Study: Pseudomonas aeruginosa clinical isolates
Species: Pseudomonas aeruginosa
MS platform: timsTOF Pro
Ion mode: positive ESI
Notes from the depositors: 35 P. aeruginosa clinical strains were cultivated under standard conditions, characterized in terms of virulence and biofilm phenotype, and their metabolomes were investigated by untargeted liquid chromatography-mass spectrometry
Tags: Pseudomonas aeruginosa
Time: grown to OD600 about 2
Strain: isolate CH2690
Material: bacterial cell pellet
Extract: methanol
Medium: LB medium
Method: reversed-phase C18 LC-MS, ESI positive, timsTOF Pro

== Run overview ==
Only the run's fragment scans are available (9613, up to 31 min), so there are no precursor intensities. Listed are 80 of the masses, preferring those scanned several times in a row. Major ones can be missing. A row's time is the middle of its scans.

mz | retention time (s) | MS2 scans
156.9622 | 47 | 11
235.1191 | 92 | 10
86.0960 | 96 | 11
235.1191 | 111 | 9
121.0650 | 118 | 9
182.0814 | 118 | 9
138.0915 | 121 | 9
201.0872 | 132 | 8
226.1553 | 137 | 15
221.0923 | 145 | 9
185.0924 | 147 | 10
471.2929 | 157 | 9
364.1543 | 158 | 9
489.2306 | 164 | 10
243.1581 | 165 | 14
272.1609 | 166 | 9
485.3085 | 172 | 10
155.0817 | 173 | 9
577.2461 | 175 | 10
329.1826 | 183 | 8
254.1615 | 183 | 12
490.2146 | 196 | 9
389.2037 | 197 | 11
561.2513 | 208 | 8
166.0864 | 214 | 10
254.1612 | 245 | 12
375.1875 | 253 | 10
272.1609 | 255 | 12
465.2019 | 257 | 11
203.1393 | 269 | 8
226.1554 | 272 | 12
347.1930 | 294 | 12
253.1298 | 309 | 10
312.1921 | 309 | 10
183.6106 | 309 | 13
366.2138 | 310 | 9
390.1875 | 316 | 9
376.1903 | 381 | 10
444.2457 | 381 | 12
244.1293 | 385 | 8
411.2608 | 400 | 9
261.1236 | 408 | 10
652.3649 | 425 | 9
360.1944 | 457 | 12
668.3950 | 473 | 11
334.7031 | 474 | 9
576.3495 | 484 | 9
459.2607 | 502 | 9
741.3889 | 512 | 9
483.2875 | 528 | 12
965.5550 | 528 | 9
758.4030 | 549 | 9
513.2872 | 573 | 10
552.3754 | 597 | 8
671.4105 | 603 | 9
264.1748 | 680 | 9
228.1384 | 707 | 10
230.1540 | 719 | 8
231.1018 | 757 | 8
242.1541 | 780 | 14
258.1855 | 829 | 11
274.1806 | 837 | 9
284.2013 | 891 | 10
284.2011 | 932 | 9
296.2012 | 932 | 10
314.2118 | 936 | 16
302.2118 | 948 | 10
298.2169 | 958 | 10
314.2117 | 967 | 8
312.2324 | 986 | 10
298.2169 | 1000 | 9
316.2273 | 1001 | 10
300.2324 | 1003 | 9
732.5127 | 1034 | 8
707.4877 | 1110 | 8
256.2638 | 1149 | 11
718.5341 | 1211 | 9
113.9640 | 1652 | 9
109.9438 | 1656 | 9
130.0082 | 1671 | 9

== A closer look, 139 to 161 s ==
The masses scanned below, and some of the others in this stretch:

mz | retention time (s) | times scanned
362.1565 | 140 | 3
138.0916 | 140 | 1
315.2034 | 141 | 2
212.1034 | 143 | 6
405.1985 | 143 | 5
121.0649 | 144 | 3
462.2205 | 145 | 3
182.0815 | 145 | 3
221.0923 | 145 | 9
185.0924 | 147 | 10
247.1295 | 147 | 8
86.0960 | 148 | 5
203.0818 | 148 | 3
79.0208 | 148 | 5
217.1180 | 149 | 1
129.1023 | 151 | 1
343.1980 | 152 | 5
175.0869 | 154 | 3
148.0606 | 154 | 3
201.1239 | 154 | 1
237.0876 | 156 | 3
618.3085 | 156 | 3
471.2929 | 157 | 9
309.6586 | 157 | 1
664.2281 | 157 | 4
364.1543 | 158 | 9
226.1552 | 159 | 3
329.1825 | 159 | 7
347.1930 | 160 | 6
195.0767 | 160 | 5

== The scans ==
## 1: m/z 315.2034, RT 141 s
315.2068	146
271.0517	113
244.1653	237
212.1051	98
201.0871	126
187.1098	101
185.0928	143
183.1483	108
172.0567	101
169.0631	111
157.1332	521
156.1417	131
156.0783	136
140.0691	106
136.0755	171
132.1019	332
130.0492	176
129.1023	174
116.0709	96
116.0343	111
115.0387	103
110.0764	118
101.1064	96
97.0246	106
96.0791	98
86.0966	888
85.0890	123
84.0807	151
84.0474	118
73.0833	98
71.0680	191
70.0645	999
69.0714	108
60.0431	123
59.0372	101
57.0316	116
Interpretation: Ion C14H27N4O4+, likely [M+H]+ of C14H26N4O4; structure open. This scan alone may not settle the call.
Fragment ions: 70.0645 C4H8N+ | 84.0807 C5H10N+ | 86.0966 C5H12N+ | 115.0387 C5H7O3+ | 116.0343 C4H6NO3+ (loss of C10H21N3O) | 116.0709 C5H10NO2+ (loss of C9H17N3O2) | 129.1023 C6H13N2O+ (loss of C8H14N2O3) | 130.0492 C5H8NO3+ (loss of C9H19N3O) | 132.1019 C6H14NO2+ (loss of C8H13N3O2) | 136.0755 C8H10NO+ (loss of C6H17N3O3) | 140.0691 C5H8N4O+• | 157.1332 C8H17N2O+ (loss of C6H10N2O3) | 169.0631 C10H7N3+• | 185.0928 C8H13N2O3+ (loss of C6H14N2O) | 187.1098 C11H13N3+• | 201.0871 C8H13N2O4+ (loss of C6H14N2) | 244.1653 C11H22N3O3+ (loss of C3H5NO)

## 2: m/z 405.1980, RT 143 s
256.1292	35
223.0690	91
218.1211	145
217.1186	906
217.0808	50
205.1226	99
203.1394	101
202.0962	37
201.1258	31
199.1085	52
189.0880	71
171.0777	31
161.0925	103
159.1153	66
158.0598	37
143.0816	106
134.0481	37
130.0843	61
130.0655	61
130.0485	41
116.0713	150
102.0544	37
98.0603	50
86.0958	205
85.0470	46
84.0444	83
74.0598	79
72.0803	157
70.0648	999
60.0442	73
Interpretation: Ion C16H29N4O8+, likely [M+H]+ of C16H28N4O8; structure open. Class: Polypeptides.
Fragment ions: 60.0442 C2H6NO+ | 70.0648 C4H8N+ | 72.0803 C4H10N+ | 74.0598 C3H8NO+ | 84.0444 C4H6NO+ | 86.0958 C5H12N+ | 98.0603 C5H8NO+ | 116.0713 C5H10NO2+ | 130.0655 C9H8N+ | 143.0816 C6H11N2O2+ | 161.0925 C6H13N2O3+ | 189.0880 C7H13N2O4+ | 199.1085 C9H15N2O3+ | 203.1394 C9H19N2O3+ | 205.1226 C13H17O2+ | 217.1186 C9H17N2O4+ (loss of C7H12N2O4)
Structure candidates for C16H28N4O8 [M+H]+, most likely first: 0.18 CC(O)C(NC(=O)C1CCCN1C(=O)C(NC(=O)C(N)CO)C(C)O)C(=O)O (in silico) | 0.82 other

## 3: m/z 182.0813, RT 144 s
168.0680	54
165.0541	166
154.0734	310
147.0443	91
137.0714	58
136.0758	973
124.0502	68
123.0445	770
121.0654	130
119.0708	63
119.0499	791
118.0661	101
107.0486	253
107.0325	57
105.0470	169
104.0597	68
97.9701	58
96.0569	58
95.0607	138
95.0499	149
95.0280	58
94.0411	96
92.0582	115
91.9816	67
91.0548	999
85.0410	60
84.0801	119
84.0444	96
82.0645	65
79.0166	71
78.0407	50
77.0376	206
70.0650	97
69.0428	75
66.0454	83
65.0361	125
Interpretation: Level 3: C9H11NO3 | [M+H]+ | Tyrosine or isomer | NC(Cc1ccc(O)cc1)C(=O)O. (Organic acids and derivatives / Carboxylic acids and derivatives).
Fragment ions: 91.0548 C7H7+ (loss of C2H5NO3) | 95.0499 C6H7O+ (loss of C3H5NO2) | 107.0486 C7H7O+ (loss of C2H5NO2) | 118.0661 C8H8N+ (loss of CH2O2 + H2O) | 119.0499 C8H7O+ (loss of CH5NO2) | 121.0654 C8H9O+ (loss of CH3NO2) | 123.0445 C7H7O2+ (loss of C2H5NO) | 136.0758 C8H10NO+ (loss of CH2O2) | 147.0443 C9H7O2+ (loss of H2O + NH3) | 165.0541 C9H9O3+ (loss of NH3)

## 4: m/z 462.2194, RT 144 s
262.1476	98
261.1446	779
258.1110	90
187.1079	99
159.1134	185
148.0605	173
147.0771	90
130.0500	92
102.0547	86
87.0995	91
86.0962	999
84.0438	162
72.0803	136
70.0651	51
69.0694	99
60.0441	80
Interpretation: Ion C18H32N5O9+, likely [M+H]+ of C18H31N5O9; structure open. This scan alone may not settle the call.
Fragment ions: 60.0441 C2H6NO+ | 69.0694 C5H9+ | 70.0651 C4H8N+ | 72.0803 C4H10N+ | 84.0438 C4H6NO+ | 86.0962 C5H12N+ | 102.0547 C4H8NO2+ | 130.0500 C5H8NO3+ | 147.0771 C5H11N2O3+ | 148.0605 C5H10NO4+ | 159.1134 C7H15N2O2+ | 187.1079 C8H15N2O3+ | 261.1446 C11H21N2O5+
Structure candidates for C18H31N5O9 [M+H]+, most likely first: 0.10 CC(C)C(NC(=O)C(N)CO)C(=O)NC(CCC(=O)O)C(=O)NC(CCC(N)=O)C(=O)O (in silico) | 0.90 other

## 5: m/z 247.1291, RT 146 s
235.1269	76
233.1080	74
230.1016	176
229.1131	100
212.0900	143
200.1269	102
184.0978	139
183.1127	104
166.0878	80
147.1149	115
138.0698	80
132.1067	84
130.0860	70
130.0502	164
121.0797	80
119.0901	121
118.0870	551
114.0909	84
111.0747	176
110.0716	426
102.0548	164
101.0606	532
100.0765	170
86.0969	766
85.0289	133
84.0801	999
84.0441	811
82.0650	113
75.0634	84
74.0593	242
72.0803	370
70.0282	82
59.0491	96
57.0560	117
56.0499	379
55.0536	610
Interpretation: Ion C10H19N2O5+, likely [M+H]+ of C10H18N2O5; structure open. Class: Carboxylic acids and derivatives.
Fragment ions: 55.0536 C4H7+ (loss of C6H12N2O5) | 56.0499 C3H6N+ (loss of C7H13NO5) | 59.0491 C3H7O+ (loss of C7H12N2O4) | 70.0282 C3H4NO+ (loss of C7H15NO4) | 72.0803 C4H10N+ (loss of C6H9NO5) | 74.0593 C3H8NO+ (loss of C7H11NO4) | 82.0650 C5H8N+ (loss of C5H11NO5) | 84.0441 C4H6NO+ (loss of C6H13NO4) | 84.0801 C5H10N+ (loss of C5H9NO5) | 85.0289 C4H5O2+ (loss of C6H14N2O3) | 86.0969 C5H12N+ (loss of C5H7NO5) | 100.0765 C5H10NO+ (loss of C5H9NO4) | 101.0606 C5H9O2+ (loss of C5H10N2O3) | 102.0548 C4H8NO2+ (loss of C6H11NO3) | 114.0909 C6H12NO+ (loss of C4H7NO4) | 118.0870 C5H12NO2+ (loss of C5H7NO3) | 130.0502 C5H8NO3+ (loss of C5H11NO2) | 130.0860 C6H12NO2+ (loss of C4H7NO3) | 183.1127 C9H15N2O2+ (loss of CH2O2 + H2O) | 184.0978 C9H14NO3+ (loss of CH5NO2) | 230.1016 C10H16NO5+ (loss of NH3)

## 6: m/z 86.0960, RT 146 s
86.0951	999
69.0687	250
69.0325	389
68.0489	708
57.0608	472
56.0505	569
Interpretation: Ion formula C5H12N+; adduct and structure open. This scan alone may not settle the call.

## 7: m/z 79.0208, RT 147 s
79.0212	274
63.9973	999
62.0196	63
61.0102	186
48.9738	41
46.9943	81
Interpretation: [M+H]+ of C2H6OS, probably Dimethyl sulfoxide, C[S+](C)[O-].
Fragment ions: 46.9943 CH3S+ (loss of CH4O) | 48.9738 HOS+ (loss of C2H6) | 61.0102 C2H5S+ (loss of H2O) | 79.0212 precursor
Structure candidates for C2H6OS [M+H]+, most likely first: 0.78 Dimethyl sulfoxide, C[S+](C)[O-] | 0.22 other

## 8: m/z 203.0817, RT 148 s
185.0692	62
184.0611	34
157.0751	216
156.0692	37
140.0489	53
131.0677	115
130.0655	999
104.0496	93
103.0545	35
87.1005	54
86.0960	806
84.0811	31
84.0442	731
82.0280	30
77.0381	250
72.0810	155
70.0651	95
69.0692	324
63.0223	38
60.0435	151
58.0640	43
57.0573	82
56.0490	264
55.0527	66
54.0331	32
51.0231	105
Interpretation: Ion C11H11N2O2+, likely [M+H]+ of C11H10N2O2; structure open.
Fragment ions: 51.0231 C4H3+ (loss of C7H8N2O2) | 56.0490 C3H6N+ (loss of C8H5NO2) | 60.0435 C2H6NO+ (loss of C9H5NO) | 77.0381 C6H5+ (loss of C5H6N2O2) | 84.0442 C4H6NO+ (loss of C7H5NO) | 104.0496 C7H6N+ (loss of C4H5NO2) | 130.0655 C9H8N+ (loss of C2H3NO2) | 140.0489 C10H6N+ (loss of CH5NO2)
Structure candidates for C11H10N2O2 [M+H]+, most likely first: 0.15 Vasicinone, O=c1c2ccccc2nc2n1CCC2O | 0.85 other

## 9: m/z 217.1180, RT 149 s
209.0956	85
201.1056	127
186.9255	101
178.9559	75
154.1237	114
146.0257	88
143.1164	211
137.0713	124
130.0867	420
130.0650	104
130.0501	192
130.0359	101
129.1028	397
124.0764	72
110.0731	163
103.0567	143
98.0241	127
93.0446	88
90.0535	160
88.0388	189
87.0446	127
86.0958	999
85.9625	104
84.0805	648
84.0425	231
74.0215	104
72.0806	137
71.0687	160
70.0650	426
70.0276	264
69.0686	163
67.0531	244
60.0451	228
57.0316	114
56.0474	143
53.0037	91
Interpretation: Ion C9H17N2O4+, likely [M+H]+ of C9H16N2O4; structure open. Class: Carboxylic acids and derivatives.
Fragment ions: 60.0451 C2H6NO+ (loss of C7H11NO3) | 70.0650 C4H8N+ (loss of C5H9NO4) | 72.0806 C4H10N+ (loss of C5H7NO4) | 84.0805 C5H10N+ (loss of C4H7NO4) | 86.0958 C5H12N+ (loss of C4H5NO4) | 87.0446 C4H7O2+ (loss of C5H10N2O2) | 88.0388 C3H6NO2+ (loss of C6H11NO2) | 93.0446 C5H5N2+ | 98.0241 C4H4NO2+ (loss of C5H13NO2) | 124.0764 C7H10NO+ (loss of C2H7NO3) | 129.1028 C6H13N2O+ (loss of C3H4O3) | 130.0501 C5H8NO3+ (loss of C4H9NO) | 130.0867 C6H12NO2+ (loss of C3H5NO2) | 137.0713 C7H9N2O+
Structure candidates for C9H16N2O4 [M+H]+, most likely first: 0.10 2,5-Bis(acetylamino)pentanoic acid, CC(=O)NCCCC(NC(C)=O)C(=O)O | 0.03 2-[(3-amino-3-oxopropanoyl)amino]-3-methylpentanoic acid, CCC(C)C(NC(=O)CC(N)=O)C(=O)O | 0.87 other

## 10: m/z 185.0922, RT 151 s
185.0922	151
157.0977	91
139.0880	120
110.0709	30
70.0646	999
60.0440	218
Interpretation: Ion formula C8H13N2O3+; adduct and structure open. Class: Carboxylic acids and derivatives.
Fragment ions: 60.0440 C2H6NO+ (loss of C6H7NO2) | 70.0646 C4H8N+ (loss of C4H5NO3) | 157.0977 C7H13N2O2+ (loss of CO) | 185.0922 precursor
Structure candidates for C8H12N2O3 [M+H]+, most likely first: 0.47 O=C1NC(CO)C(=O)N2CCCC12 | 0.53 other

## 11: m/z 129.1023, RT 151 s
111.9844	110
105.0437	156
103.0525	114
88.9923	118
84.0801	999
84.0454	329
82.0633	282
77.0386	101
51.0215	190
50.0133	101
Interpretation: Ion C6H13N2O+, likely [M+H]+ of C6H12N2O; structure open. Class: Carboxylic acids and derivatives. This scan alone may not settle the call.
Fragment ions: 84.0454 C4H6NO+ (loss of C2H7N) | 84.0801 C5H10N+ (loss of CH3NO)
Structure candidates for C6H12N2O [M+H]+, most likely first: 0.16 NC1CCCCNC1=O | 0.05 4-(dimethylamino)but-2-enamide, CN(C)CC=CC(N)=O | 0.79 other

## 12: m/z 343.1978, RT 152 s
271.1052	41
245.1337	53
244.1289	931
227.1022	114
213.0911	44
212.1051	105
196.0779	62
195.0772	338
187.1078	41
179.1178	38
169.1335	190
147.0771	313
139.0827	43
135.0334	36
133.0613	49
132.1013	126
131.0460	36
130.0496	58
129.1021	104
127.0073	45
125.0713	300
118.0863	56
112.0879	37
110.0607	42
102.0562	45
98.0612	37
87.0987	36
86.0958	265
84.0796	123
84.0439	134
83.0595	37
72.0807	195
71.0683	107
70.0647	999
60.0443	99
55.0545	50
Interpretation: [M+H]+ of C15H26N4O5; a weak lead is Val-Pro-Gln, CC(C)C(N)C(=O)N1CCCC1C(=O)NC(CCC(N)=O)C(=O)O or something close to it.
Fragment ions: 55.0545 C4H7+ | 60.0443 C2H6NO+ | 70.0647 C4H8N+ | 72.0807 C4H10N+ | 84.0439 C4H6NO+ | 86.0958 C5H12N+ | 110.0607 C6H8NO+ | 118.0863 C5H12NO2+ | 125.0713 C6H9N2O+ | 129.1021 C6H13N2O+ | 130.0496 C5H8NO3+ | 132.1013 C6H14NO2+ | 133.0613 C4H9N2O3+ | 147.0771 C5H11N2O3+ (loss of C10H16N2O2) | 169.1335 C9H17N2O+ (loss of C6H10N2O4) | 187.1078 C8H15N2O3+ (loss of C7H12N2O2) | 195.0772 C9H11N2O3+ (loss of C6H16N2O2) | 227.1022 C10H15N2O4+ (loss of C5H12N2O) | 244.1289 C10H18N3O4+ (loss of C5H9NO)

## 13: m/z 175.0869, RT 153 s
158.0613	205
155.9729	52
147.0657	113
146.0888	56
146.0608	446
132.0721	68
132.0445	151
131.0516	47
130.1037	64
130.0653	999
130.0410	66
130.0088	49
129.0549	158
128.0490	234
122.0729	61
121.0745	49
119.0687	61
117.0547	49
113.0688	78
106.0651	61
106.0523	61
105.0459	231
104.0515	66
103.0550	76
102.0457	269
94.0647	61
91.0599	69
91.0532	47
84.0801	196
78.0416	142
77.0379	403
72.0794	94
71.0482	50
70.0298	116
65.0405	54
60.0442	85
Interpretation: Ion formula C10H11N2O+; adduct and structure open.
Fragment ions: 60.0442 C2H6NO+ (loss of C8H5N) | 77.0379 C6H5+ (loss of C4H6N2O) | 94.0647 C6H8N+ (loss of C4H3NO) | 102.0457 C8H6+• | 103.0550 C8H7+ (loss of C2H4N2O) | 106.0651 C7H8N+ (loss of C3H3NO) | 128.0490 C9H6N+ (loss of CH5NO) | 130.0653 C9H8N+ (loss of CH3NO) | 132.0445 C8H6NO+ (loss of C2H5N) | 146.0608 C9H8NO+ (loss of CH3N)

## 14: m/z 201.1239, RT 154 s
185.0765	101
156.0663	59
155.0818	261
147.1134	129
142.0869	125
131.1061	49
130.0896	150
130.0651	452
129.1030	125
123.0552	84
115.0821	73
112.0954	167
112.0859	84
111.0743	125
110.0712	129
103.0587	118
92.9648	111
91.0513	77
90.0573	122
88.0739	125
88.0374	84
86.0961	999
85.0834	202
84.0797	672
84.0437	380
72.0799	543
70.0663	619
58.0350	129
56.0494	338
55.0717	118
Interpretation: Ion C9H17N2O3+, likely [M+H]+ of C9H16N2O3; structure open. Class: Carboxylic acids and derivatives.
Fragment ions: 56.0494 C3H6N+ (loss of C6H11NO3) | 72.0799 C4H10N+ (loss of C5H7NO3) | 84.0437 C4H6NO+ (loss of C5H11NO2) | 86.0961 C5H12N+ (loss of C4H5NO3) | 91.0513 C2H7N2O2+ (loss of C7H10O) | 123.0552 C6H7N2O+ | 129.1030 C6H13N2O+ (loss of C3H4O2) | 130.0651 C9H8N+ | 131.1061 C7H15O2+ (loss of C2H2N2O) | 142.0869 C7H12NO2+ (loss of C2H5NO) | 147.1134 C6H15N2O2+ (loss of C3H2O) | 155.0818 C7H11N2O2+ (loss of C2H6O) | 156.0663 C7H10NO3+ (loss of C2H7N)

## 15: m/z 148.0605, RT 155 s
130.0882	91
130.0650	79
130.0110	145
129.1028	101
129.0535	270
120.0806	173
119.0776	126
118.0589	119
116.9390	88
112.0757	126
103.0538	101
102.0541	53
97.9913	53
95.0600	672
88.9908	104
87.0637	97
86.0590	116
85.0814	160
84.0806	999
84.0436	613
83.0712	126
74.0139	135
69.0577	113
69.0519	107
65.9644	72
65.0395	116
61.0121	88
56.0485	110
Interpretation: Ion formula probably C5H10NO4+. Much of the strong signal is not assigned to this ion.

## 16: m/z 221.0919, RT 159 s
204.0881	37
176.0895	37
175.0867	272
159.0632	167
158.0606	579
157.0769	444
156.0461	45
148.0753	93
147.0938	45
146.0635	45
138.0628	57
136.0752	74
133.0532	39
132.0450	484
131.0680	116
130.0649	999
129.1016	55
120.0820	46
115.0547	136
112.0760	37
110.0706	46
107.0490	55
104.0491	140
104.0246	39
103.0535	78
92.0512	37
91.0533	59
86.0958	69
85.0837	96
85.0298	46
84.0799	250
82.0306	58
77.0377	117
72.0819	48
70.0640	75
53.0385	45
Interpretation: Ion C11H13N2O3+, likely [M+H]+ of C11H12N2O3; structure open. Class: Indoles and derivatives.
Fragment ions: 53.0385 C4H5+ (loss of C7H8N2O3) | 77.0377 C6H5+ (loss of C5H8N2O3) | 84.0799 C5H10N+ (loss of C6H3NO3) | 103.0535 C8H7+ (loss of C3H6N2O3) | 104.0491 C7H6N+ (loss of C4H7NO3) | 107.0490 C7H7O+ (loss of C4H6N2O2) | 115.0547 C9H7+ (loss of C2H6N2O3) | 130.0649 C9H8N+ (loss of C2H5NO3) | 132.0450 C8H6NO+ (loss of C3H7NO2) | 136.0752 C8H10NO+ (loss of C3H3NO2) | 148.0753 C9H10NO+ (loss of C2H3NO2) | 157.0769 C10H9N2+ (loss of CH2O2 + H2O) | 158.0606 C10H8NO+ (loss of CH5NO2) | 175.0867 C10H11N2O+ (loss of CH2O2)
Structure candidates for C11H12N2O3 [M+H]+, most likely first: 0.25 Oxindolylalanine, NC(CC1C(=O)Nc2ccccc21)C(=O)O | 0.05 2-amino-3-(3-hydroxyindol-3-yl)propanoic acid, NC(CC1(O)C=Nc2ccccc21)C(=O)O | 0.04 2-(3-amino-2-oxo-3,4-dihydro-1H-quinolin-4-yl)acetic acid, NC1C(=O)Nc2ccccc2C1CC(=O)O | 0.03 NC1CC2(O)C(O)c3ccccc3N2C1=O (in silico) | 0.63 other

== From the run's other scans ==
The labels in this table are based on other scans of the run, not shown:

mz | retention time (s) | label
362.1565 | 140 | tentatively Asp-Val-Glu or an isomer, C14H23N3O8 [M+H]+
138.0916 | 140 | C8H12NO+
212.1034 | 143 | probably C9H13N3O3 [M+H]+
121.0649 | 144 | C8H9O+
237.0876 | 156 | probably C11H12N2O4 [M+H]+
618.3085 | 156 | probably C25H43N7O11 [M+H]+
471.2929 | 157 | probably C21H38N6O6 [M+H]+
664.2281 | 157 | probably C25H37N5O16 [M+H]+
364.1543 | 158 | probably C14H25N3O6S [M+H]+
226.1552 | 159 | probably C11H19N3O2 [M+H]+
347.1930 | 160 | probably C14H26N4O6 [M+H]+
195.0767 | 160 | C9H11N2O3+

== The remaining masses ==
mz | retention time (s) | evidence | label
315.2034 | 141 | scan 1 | probably C14H26N4O4 [M+H]+
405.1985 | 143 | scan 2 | probably C16H28N4O8 [M+H]+
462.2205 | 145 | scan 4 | probably C18H31N5O9 [M+H]+
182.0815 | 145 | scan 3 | tentatively Tyrosine or an isomer, C9H11NO3 [M+H]+
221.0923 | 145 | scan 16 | probably C11H12N2O3 [M+H]+
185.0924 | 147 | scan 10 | C8H13N2O3+
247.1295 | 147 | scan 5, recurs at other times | probably C10H18N2O5 [M+H]+ (perhaps background, or a peak's tail)
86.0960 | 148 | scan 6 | probably C5H12N+
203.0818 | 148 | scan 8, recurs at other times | probably C11H10N2O2 [M+H]+ (perhaps background, or a peak's tail)
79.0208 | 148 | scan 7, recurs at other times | likely Dimethyl sulfoxide, C2H6OS [M+H]+, usually a lab contaminant (perhaps background, or a peak's tail)
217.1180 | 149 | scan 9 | probably C9H16N2O4 [M+H]+
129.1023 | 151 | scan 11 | probably C6H12N2O [M+H]+
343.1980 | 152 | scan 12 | tentatively Val-Pro-Gln or an isomer, C15H26N4O5 [M+H]+
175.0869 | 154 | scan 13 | C10H11N2O+
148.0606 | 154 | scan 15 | tentatively C5H10NO4+ (the spectrum may be mixed)
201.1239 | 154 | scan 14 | probably C9H16N2O3 [M+H]+
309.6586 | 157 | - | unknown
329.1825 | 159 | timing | probably [M+H-H2O]+ of the molecule that gives 347.1930 (C14H26N4O6)

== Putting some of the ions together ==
- At 160 s, 2 masses probably come from one molecule, C14H26N4O6: 347.1930 [M+H]+ and 329.1825 [M+H-H2O]+.